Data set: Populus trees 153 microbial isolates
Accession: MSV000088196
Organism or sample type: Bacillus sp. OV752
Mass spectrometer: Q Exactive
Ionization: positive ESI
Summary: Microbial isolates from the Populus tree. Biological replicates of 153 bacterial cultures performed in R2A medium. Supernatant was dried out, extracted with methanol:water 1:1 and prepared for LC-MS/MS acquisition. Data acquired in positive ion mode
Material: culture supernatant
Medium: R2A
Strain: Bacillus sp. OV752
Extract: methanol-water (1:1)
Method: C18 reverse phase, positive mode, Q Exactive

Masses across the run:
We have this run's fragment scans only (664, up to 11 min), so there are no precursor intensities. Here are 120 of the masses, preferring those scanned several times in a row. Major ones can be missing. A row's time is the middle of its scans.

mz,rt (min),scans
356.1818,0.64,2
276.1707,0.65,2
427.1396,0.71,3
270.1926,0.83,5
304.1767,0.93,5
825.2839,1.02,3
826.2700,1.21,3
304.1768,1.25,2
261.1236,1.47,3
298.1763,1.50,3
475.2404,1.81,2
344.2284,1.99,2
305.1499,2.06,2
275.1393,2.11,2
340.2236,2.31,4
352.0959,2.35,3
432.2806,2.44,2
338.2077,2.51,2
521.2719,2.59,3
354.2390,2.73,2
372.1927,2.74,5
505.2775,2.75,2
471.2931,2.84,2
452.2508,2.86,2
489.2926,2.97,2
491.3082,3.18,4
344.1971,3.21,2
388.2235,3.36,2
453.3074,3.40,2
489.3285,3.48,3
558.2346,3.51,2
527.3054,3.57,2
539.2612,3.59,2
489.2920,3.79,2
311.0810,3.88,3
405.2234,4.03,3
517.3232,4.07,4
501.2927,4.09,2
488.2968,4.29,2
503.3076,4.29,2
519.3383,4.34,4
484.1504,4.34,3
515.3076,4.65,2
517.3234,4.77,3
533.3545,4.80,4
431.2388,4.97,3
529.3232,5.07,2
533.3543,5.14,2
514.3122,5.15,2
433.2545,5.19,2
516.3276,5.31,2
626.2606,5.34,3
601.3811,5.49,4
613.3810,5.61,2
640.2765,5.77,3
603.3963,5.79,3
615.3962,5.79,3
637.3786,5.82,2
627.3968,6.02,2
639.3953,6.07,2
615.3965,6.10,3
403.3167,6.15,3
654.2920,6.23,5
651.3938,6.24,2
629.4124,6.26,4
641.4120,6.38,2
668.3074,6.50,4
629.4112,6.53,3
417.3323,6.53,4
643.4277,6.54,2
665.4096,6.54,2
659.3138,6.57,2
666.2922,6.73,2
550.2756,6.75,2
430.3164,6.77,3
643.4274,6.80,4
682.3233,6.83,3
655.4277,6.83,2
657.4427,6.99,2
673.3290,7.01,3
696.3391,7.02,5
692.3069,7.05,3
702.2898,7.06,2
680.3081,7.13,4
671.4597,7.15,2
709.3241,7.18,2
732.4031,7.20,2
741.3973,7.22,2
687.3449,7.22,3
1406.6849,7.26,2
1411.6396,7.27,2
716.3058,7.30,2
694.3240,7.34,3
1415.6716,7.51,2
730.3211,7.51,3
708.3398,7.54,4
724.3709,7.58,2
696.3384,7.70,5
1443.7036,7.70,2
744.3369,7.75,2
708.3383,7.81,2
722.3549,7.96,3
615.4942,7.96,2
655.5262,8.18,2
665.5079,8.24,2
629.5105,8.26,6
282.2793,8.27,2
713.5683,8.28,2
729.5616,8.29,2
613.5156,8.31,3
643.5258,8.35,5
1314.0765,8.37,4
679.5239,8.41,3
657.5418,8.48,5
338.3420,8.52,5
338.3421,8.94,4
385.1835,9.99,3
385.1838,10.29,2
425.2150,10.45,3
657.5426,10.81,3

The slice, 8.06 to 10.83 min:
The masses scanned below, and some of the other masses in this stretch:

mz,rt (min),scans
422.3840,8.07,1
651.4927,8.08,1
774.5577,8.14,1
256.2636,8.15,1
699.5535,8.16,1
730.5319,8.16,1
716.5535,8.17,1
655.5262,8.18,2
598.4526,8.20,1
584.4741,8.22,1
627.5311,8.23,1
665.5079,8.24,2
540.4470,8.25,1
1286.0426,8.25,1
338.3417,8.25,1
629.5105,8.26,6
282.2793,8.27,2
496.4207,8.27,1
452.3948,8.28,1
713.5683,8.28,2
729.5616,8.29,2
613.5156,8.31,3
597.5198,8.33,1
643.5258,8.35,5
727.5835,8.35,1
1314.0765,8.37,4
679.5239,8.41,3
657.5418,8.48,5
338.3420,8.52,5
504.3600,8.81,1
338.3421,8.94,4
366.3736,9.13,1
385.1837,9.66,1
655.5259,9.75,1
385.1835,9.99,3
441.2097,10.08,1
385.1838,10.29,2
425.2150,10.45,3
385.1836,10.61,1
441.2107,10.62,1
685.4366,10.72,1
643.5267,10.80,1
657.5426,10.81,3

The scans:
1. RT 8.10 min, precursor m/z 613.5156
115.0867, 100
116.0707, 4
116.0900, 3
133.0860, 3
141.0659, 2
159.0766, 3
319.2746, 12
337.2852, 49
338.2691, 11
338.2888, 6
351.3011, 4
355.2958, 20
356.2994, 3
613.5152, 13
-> Composition C35H69N2O6+; not identified further.
Peak assignments:
  115.0867 = C5H11N2O+
  116.0707 = C5H10NO2+
  319.2746 = C20H35N2O+
  337.2852 = C20H37N2O2+
  338.2691 = C20H36NO3+
  355.2958 = C20H39N2O3+
  613.5152 = precursor

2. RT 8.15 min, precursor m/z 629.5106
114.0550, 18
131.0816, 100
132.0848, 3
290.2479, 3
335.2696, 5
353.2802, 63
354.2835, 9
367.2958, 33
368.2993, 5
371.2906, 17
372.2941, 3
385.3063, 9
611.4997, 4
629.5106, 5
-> Ion C35H69N2O7+, likely [M+H]+ of C35H68N2O7; structure open.
Peak assignments:
  114.0550 = C5H8NO2+
  131.0816 = C5H11N2O2+
  335.2696 = C20H35N2O2+
  353.2802 = C20H37N2O3+
  367.2958 = C21H39N2O3+
  371.2906 = C20H39N2O4+
  385.3063 = C21H41N2O4+
  611.4997 = C35H67N2O6+ (H2O lost)
  629.5106 = precursor

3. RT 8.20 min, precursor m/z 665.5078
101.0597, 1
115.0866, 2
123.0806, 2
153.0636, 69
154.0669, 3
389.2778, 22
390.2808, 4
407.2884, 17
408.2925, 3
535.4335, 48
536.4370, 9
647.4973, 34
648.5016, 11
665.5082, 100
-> Ion C36H70N2NaO7+, likely [M+Na]+ of C36H70N2O7; structure open. This ion alone may not settle the call.
Peak assignments:
  153.0636 = C5H10N2NaO2+
  389.2778 = C21H38N2NaO3+
  407.2884 = C21H40N2NaO4+
  647.4973 = C36H68N2NaO6+ (H2O lost)
  665.5082 = precursor

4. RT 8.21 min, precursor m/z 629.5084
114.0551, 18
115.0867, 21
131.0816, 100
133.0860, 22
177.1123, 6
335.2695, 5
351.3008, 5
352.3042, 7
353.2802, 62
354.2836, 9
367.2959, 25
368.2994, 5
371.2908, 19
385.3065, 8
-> Ion C35H69N2O7+, likely [M+H]+ of C35H68N2O7; structure open.
Peak assignments:
  114.0551 = C5H8NO2+
  115.0867 = C5H11N2O+
  131.0816 = C5H11N2O2+
  335.2695 = C20H35N2O2+
  351.3008 = C21H39N2O2+
  353.2802 = C20H37N2O3+
  367.2959 = C21H39N2O3+
  371.2908 = C20H39N2O4+
  385.3065 = C21H41N2O4+

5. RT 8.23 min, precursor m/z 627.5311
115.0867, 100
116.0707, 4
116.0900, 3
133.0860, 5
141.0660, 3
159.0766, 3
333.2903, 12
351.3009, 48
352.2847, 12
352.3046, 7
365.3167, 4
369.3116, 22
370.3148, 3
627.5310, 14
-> Ion C36H71N2O6+, likely [M+H]+ of C36H70N2O6; structure open. Likely class: Carboxylic acids and derivatives.
Peak assignments:
  115.0867 = C5H11N2O+
  116.0707 = C5H10NO2+
  333.2903 = C21H37N2O+
  351.3009 = C21H39N2O2+
  352.2847 = C21H38NO3+
  369.3116 = C21H41N2O3+
  627.5310 = precursor

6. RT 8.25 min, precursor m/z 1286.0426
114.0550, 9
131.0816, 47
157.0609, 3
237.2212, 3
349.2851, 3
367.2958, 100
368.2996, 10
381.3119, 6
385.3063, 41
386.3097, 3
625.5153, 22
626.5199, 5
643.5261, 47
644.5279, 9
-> Appears at about the same time as scan 3, and together they fit one molecule, C36H70N2O7, as [M+Na]+ there and [2M+H]+ here. Going by this scan only: Fragments with one fitting formula: 131.0816 C5H11N2O2+, 114.0550 C5H8NO2+. Formula: undetermined. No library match.

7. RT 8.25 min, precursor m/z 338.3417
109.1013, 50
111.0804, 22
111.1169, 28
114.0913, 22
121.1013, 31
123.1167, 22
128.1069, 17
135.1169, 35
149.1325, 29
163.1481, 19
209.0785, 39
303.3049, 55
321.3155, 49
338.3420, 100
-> [M+H]+ of C22H43NO. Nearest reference: FA 22:1 amide; the fit is partial.
Peak assignments:
  109.1013 = C8H13+
  111.1169 = C8H15+
  114.0913 = C6H12NO+
  121.1013 = C9H13+
  123.1167 = C9H15+
  128.1069 = C7H14NO+
  135.1169 = C10H15+
  149.1325 = C11H17+
  163.1481 = C12H19+
  303.3049 = C22H39+ (H2O + NH3 lost)
  321.3155 = C22H41O+ (NH3 lost)
  338.3420 = precursor

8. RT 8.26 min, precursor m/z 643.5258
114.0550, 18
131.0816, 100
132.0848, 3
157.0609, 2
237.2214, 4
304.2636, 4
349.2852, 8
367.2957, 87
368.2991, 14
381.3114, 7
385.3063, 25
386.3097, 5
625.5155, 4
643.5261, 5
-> Ion formula probably C36H71N2O7+. Likely class: Carboxylic acids and derivatives.
Peak assignments:
  114.0550 = C5H8NO2+
  131.0816 = C5H11N2O2+
  304.2636 = C20H34NO+
  349.2852 = C21H37N2O2+
  367.2957 = C21H39N2O3+
  381.3114 = C22H41N2O3+
  385.3063 = C21H41N2O4+
  625.5155 = C36H69N2O6+ (H2O lost)
  643.5261 = precursor

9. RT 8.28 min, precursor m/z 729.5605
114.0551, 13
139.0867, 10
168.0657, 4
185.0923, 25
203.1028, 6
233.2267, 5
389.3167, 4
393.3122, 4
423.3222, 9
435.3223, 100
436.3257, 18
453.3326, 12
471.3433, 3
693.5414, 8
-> Fragments with one fitting formula: 139.0867 C7H11N2O+, 114.0551 C5H8NO2+. Formula: undetermined. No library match.

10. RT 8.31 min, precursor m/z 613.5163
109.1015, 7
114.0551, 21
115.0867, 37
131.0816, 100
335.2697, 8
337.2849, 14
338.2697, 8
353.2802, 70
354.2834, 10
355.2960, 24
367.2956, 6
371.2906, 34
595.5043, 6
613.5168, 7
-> Ion C35H69N2O6+, likely [M+H]+ of C35H68N2O6; structure open.
Peak assignments:
  109.1015 = C8H13+
  114.0551 = C5H8NO2+
  115.0867 = C5H11N2O+
  131.0816 = C5H11N2O2+
  335.2697 = C20H35N2O2+
  337.2849 = C20H37N2O2+
  338.2697 = C20H36NO3+
  353.2802 = C20H37N2O3+
  355.2960 = C20H39N2O3+
  367.2956 = C21H39N2O3+
  371.2906 = C20H39N2O4+
  595.5043 = C35H67N2O5+ (H2O lost)
  613.5168 = precursor

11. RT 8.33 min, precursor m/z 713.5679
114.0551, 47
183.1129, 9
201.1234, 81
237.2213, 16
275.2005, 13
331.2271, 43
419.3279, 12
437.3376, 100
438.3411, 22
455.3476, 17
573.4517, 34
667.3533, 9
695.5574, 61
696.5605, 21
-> Ion formula probably C40H77N2O8+.
Peak assignments:
  114.0551 = C5H8NO2+
  183.1129 = C9H15N2O2+
  201.1234 = C9H17N2O3+
  237.2213 = C16H29O+
  275.2005 = C18H27O2+
  331.2271 = C21H31O3+
  437.3376 = C25H45N2O4+
  455.3476 = C25H47N2O5+
  695.5574 = C40H75N2O7+ (H2O lost)

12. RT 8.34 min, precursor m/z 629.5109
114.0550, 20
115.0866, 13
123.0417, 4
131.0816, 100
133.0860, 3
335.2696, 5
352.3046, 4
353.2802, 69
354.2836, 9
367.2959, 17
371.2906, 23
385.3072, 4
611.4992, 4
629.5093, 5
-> Ion C35H69N2O7+, likely [M+H]+ of C35H68N2O7; structure open.
Peak assignments:
  114.0550 = C5H8NO2+
  115.0866 = C5H11N2O+
  131.0816 = C5H11N2O2+
  335.2696 = C20H35N2O2+
  353.2802 = C20H37N2O3+
  367.2959 = C21H39N2O3+
  371.2906 = C20H39N2O4+
  385.3072 = C21H41N2O4+
  611.4992 = C35H67N2O6+ (H2O lost)
  629.5093 = precursor

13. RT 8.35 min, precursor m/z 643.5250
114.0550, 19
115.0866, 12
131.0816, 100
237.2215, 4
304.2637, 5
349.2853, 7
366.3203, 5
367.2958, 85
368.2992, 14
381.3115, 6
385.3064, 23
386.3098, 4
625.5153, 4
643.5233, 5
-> Ion C36H71N2O7+, likely [M+H]+ of C36H70N2O7; structure open. Likely class: Carboxylic acids and derivatives.
Peak assignments:
  114.0550 = C5H8NO2+
  115.0866 = C5H11N2O+
  131.0816 = C5H11N2O2+
  237.2215 = C16H29O+
  304.2637 = C20H34NO+
  349.2853 = C21H37N2O2+
  367.2958 = C21H39N2O3+
  381.3115 = C22H41N2O3+
  385.3064 = C21H41N2O4+
  643.5233 = precursor

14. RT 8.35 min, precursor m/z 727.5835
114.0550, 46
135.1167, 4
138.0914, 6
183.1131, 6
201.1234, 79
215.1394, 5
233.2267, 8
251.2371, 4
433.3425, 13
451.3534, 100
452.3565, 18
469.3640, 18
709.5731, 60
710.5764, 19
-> Ion formula probably C41H79N2O8+.
Peak assignments:
  114.0550 = C5H8NO2+
  138.0914 = C8H12NO+
  183.1131 = C9H15N2O2+
  201.1234 = C9H17N2O3+
  215.1394 = C10H19N2O3+
  233.2267 = C17H29+
  251.2371 = C17H31O+
  451.3534 = C26H47N2O4+
  469.3640 = C26H49N2O5+
  709.5731 = C41H77N2O7+ (H2O lost)

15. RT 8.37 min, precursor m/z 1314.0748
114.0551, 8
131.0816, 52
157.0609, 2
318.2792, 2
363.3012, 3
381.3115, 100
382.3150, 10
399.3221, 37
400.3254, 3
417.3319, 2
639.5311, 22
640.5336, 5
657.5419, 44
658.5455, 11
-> Fragments with one fitting formula: 131.0816 C5H11N2O2+, 114.0551 C5H8NO2+. Formula: undetermined. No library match.

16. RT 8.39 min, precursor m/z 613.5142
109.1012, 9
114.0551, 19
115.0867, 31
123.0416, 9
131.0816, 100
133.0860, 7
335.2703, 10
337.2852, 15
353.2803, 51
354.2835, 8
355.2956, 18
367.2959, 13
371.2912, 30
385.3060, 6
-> Ion C35H69N2O6+, likely [M+H]+ of C35H68N2O6; structure open.
Peak assignments:
  109.1012 = C8H13+
  114.0551 = C5H8NO2+
  115.0867 = C5H11N2O+
  131.0816 = C5H11N2O2+
  335.2703 = C20H35N2O2+
  337.2852 = C20H37N2O2+
  353.2803 = C20H37N2O3+
  355.2956 = C20H39N2O3+
  367.2959 = C21H39N2O3+
  371.2912 = C20H39N2O4+
  385.3060 = C21H41N2O4+

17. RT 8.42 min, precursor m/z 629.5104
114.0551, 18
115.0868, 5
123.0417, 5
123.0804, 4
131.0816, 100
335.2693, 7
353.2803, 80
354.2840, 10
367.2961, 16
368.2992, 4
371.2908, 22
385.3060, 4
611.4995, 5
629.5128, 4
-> Ion C35H69N2O7+, likely [M+H]+ of C35H68N2O7; structure open.
Peak assignments:
  114.0551 = C5H8NO2+
  115.0868 = C5H11N2O+
  131.0816 = C5H11N2O2+
  335.2693 = C20H35N2O2+
  353.2803 = C20H37N2O3+
  367.2961 = C21H39N2O3+
  371.2908 = C20H39N2O4+
  611.4995 = C35H67N2O6+ (H2O lost)
  629.5128 = precursor

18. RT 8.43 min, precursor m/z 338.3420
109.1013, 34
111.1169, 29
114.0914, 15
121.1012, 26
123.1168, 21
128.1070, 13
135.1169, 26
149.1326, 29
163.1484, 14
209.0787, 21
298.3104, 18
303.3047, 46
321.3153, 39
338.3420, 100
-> Level 3: C22H43NO | [M+H]+ | FA 22:1 amide or isomer.
Peak assignments:
  109.1013 = C8H13+
  111.1169 = C8H15+
  114.0914 = C6H12NO+
  121.1012 = C9H13+
  123.1168 = C9H15+
  128.1070 = C7H14NO+
  135.1169 = C10H15+
  149.1326 = C11H17+
  163.1484 = C12H19+
  303.3047 = C22H39+ (H2O + NH3 lost)
  321.3153 = C22H41O+ (NH3 lost)
  338.3420 = precursor

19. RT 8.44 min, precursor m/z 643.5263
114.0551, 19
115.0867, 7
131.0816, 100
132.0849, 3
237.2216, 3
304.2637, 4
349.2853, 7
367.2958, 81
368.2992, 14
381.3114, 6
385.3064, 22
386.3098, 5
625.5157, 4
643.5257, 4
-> Ion C36H71N2O7+, likely [M+H]+ of C36H70N2O7; structure open.
Peak assignments:
  114.0551 = C5H8NO2+
  115.0867 = C5H11N2O+
  131.0816 = C5H11N2O2+
  304.2637 = C20H34NO+
  349.2853 = C21H37N2O2+
  367.2958 = C21H39N2O3+
  381.3114 = C22H41N2O3+
  385.3064 = C21H41N2O4+
  625.5157 = C36H69N2O6+ (H2O lost)
  643.5257 = precursor

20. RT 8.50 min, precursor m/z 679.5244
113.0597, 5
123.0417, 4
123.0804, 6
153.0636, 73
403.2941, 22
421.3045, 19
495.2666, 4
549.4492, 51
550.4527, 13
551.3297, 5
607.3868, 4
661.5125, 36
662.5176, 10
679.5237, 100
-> Ion formula probably C37H72N2NaO7+. This ion alone may not settle the call.
Peak assignments:
  113.0597 = C6H9O2+
  123.0417 = C5H8NaO2+
  123.0804 = C8H11O+
  153.0636 = C5H10N2NaO2+
  403.2941 = C22H40N2NaO3+
  421.3045 = C22H42N2NaO4+
  661.5125 = C37H70N2NaO6+ (H2O lost)
  679.5237 = precursor

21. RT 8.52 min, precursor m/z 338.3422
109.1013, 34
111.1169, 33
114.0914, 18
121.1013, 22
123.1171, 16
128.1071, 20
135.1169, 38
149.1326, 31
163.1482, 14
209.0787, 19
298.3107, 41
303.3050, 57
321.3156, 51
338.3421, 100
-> C22H43NO, [M+H]+: FA 22:1 amide or an isomer (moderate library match). Double-bond position and branching are not determined.
Peak assignments:
  109.1013 = C8H13+
  111.1169 = C8H15+
  114.0914 = C6H12NO+
  121.1013 = C9H13+
  123.1171 = C9H15+
  128.1071 = C7H14NO+
  135.1169 = C10H15+
  149.1326 = C11H17+
  163.1482 = C12H19+
  303.3050 = C22H39+ (H2O + NH3 lost)
  321.3156 = C22H41O+ (NH3 lost)
  338.3421 = precursor

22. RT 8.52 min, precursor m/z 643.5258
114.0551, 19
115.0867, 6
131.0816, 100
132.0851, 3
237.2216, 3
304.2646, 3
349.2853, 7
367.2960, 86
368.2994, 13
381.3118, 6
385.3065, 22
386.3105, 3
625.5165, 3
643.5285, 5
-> Ion C36H71N2O7+, likely [M+H]+ of C36H70N2O7; structure open.
Peak assignments:
  114.0551 = C5H8NO2+
  115.0867 = C5H11N2O+
  131.0816 = C5H11N2O2+
  349.2853 = C21H37N2O2+
  367.2960 = C21H39N2O3+
  381.3118 = C22H41N2O3+
  385.3065 = C21H41N2O4+
  643.5285 = precursor

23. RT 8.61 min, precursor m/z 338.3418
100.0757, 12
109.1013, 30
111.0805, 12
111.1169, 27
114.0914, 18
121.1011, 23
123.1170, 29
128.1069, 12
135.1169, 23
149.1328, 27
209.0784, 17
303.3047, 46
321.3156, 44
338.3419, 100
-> Tentative: FA 22:1 amide (C22H43NO, [M+H]+). Double-bond position and branching are not determined.
Peak assignments:
  100.0757 = C5H10NO+
  109.1013 = C8H13+
  111.1169 = C8H15+
  114.0914 = C6H12NO+
  121.1011 = C9H13+
  123.1170 = C9H15+
  128.1069 = C7H14NO+
  135.1169 = C10H15+
  149.1328 = C11H17+
  303.3047 = C22H39+ (H2O + NH3 lost)
  321.3156 = C22H41O+ (NH3 lost)
  338.3419 = precursor

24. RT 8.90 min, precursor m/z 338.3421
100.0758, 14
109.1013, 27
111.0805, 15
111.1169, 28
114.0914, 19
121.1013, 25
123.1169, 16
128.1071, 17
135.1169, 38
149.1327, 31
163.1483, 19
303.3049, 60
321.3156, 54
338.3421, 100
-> FA 22:1 amide, C22H43NO, [M+H]+ (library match).
Peak assignments:
  109.1013 = C8H13+
  111.1169 = C8H15+
  114.0914 = C6H12NO+
  121.1013 = C9H13+
  123.1169 = C9H15+
  128.1071 = C7H14NO+
  135.1169 = C10H15+
  149.1327 = C11H17+
  163.1483 = C12H19+
  303.3049 = C22H39+ (H2O + NH3 lost)
  321.3156 = C22H41O+ (NH3 lost)
  338.3421 = precursor

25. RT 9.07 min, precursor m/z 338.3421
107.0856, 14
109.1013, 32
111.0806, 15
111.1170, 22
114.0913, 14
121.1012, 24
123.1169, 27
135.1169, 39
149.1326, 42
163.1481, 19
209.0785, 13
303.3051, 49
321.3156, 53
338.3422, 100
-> [M+H]+ of C22H43NO. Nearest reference: FA 22:1 amide; the fit is partial.
Peak assignments:
  109.1013 = C8H13+
  111.1170 = C8H15+
  114.0913 = C6H12NO+
  121.1012 = C9H13+
  123.1169 = C9H15+
  135.1169 = C10H15+
  149.1326 = C11H17+
  163.1481 = C12H19+
  303.3051 = C22H39+ (H2O + NH3 lost)
  321.3156 = C22H41O+ (NH3 lost)
  338.3422 = precursor

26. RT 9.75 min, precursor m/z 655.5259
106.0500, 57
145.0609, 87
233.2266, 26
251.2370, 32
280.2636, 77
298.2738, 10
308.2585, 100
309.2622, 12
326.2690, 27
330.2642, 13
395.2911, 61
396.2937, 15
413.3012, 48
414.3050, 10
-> Ion C37H71N2O7+, likely [M+H]+ of C37H70N2O7; structure open.
Peak assignments:
  106.0500 = C3H8NO3+
  145.0609 = C5H9N2O3+
  233.2266 = C17H29+
  251.2370 = C17H31O+
  280.2636 = C18H34NO+
  298.2738 = C18H36NO2+
  308.2585 = C19H34NO2+
  326.2690 = C19H36NO3+
  330.2642 = C18H36NO4+
  395.2911 = C22H39N2O4+
  413.3012 = C22H41N2O5+

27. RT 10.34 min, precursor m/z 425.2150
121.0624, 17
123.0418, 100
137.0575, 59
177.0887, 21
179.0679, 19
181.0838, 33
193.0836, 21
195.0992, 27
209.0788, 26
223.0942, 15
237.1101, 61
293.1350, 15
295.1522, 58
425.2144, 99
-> Ion C20H34NaO8+, likely [M+Na]+ of C20H34O8; structure open.
Peak assignments:
  121.0624 = C6H10NaO+
  123.0418 = C5H8NaO2+
  137.0575 = C6H10NaO2+
  177.0887 = C9H14NaO2+
  179.0679 = C8H12NaO3+
  181.0838 = C8H14NaO3+
  193.0836 = C9H14NaO3+
  195.0992 = C9H16NaO3+
  209.0788 = C9H14NaO4+
  223.0942 = C10H16NaO4+
  237.1101 = C11H18NaO4+
  293.1350 = C14H22NaO5+
  295.1522 = C14H24NaO5+
  425.2144 = precursor

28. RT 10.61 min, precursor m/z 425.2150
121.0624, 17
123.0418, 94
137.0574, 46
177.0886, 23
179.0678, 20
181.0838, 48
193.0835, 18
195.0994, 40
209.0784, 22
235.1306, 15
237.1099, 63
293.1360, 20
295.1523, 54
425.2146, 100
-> Ion C20H34NaO8+, likely [M+Na]+ of C20H34O8; structure open.
Peak assignments:
  121.0624 = C6H10NaO+
  123.0418 = C5H8NaO2+
  137.0574 = C6H10NaO2+
  177.0886 = C9H14NaO2+
  179.0678 = C8H12NaO3+
  181.0838 = C8H14NaO3+
  193.0835 = C9H14NaO3+
  195.0994 = C9H16NaO3+
  209.0784 = C9H14NaO4+
  235.1306 = C12H20NaO3+
  237.1099 = C11H18NaO4+
  293.1360 = C14H22NaO5+
  295.1523 = C14H24NaO5+
  425.2146 = precursor

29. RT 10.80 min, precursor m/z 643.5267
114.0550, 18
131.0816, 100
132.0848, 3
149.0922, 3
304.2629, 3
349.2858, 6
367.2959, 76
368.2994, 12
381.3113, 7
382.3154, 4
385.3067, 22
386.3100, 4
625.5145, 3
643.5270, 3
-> Ion C36H71N2O7+, likely [M+H]+ of C36H70N2O7; structure open. Likely class: Carboxylic acids and derivatives.
Peak assignments:
  114.0550 = C5H8NO2+
  131.0816 = C5H11N2O2+
  349.2858 = C21H37N2O2+
  367.2959 = C21H39N2O3+
  381.3113 = C22H41N2O3+
  385.3067 = C21H41N2O4+
  643.5270 = precursor

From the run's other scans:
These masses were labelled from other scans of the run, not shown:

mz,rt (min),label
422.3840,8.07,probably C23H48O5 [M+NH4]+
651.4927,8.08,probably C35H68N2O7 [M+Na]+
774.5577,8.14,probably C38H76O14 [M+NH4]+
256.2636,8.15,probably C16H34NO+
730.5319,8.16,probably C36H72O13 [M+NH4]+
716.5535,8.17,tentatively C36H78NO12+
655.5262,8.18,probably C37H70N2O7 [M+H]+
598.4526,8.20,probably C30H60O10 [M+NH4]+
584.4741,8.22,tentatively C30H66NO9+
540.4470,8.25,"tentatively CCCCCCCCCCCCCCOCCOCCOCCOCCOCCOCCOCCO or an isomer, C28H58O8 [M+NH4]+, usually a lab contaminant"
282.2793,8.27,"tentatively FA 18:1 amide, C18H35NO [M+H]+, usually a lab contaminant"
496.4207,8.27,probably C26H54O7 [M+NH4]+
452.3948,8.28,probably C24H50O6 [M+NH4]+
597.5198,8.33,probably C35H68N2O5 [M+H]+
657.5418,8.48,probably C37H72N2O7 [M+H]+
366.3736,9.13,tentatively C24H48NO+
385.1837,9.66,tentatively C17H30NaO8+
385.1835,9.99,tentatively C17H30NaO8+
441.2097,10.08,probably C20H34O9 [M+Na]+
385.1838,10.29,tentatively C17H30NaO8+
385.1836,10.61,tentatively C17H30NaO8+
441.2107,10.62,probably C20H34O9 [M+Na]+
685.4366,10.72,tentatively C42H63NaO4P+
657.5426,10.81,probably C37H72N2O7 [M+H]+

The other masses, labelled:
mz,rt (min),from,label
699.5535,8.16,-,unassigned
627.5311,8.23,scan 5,probably C36H70N2O6 [M+H]+
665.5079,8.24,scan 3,probably C36H70N2O7 [M+Na]+
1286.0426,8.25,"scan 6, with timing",probably [2M+H]+ of the molecule that gives 665.5079 (C36H70N2O7)
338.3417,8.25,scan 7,"tentatively FA 22:1 amide or an isomer, C22H43NO [M+H]+, usually a lab contaminant"
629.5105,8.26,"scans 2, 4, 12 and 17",probably C35H68N2O7 [M+H]+
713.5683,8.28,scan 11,tentatively C40H77N2O8+
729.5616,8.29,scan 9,unassigned
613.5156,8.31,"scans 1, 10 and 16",probably C35H68N2O6 [M+H]+
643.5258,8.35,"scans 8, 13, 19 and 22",probably C36H70N2O7 [M+H]+
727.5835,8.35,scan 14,tentatively C41H79N2O8+
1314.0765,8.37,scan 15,unassigned
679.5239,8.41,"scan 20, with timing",probably [M+Na]+ of the molecule that gives 657.5418 (C37H72N2O7)
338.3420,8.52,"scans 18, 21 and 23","tentatively FA 22:1 amide or an isomer, C22H43NO [M+H]+, usually a lab contaminant"
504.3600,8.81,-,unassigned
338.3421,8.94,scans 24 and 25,"putatively FA 22:1 amide, C22H43NO [M+H]+, usually a lab contaminant"
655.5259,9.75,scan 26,probably C37H70N2O7 [M+H]+
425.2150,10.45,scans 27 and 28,probably C20H34O8 [M+Na]+
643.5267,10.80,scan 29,probably C36H70N2O7 [M+H]+

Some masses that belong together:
- At 8.24 min, 2 masses probably come from one molecule, C36H70N2O7: 665.5079 [M+Na]+ and 1286.0426 [2M+H]+.
- At 8.48 min, 2 masses probably come from one molecule, C37H72N2O7: 657.5418 [M+H]+ and 679.5239 [M+Na]+.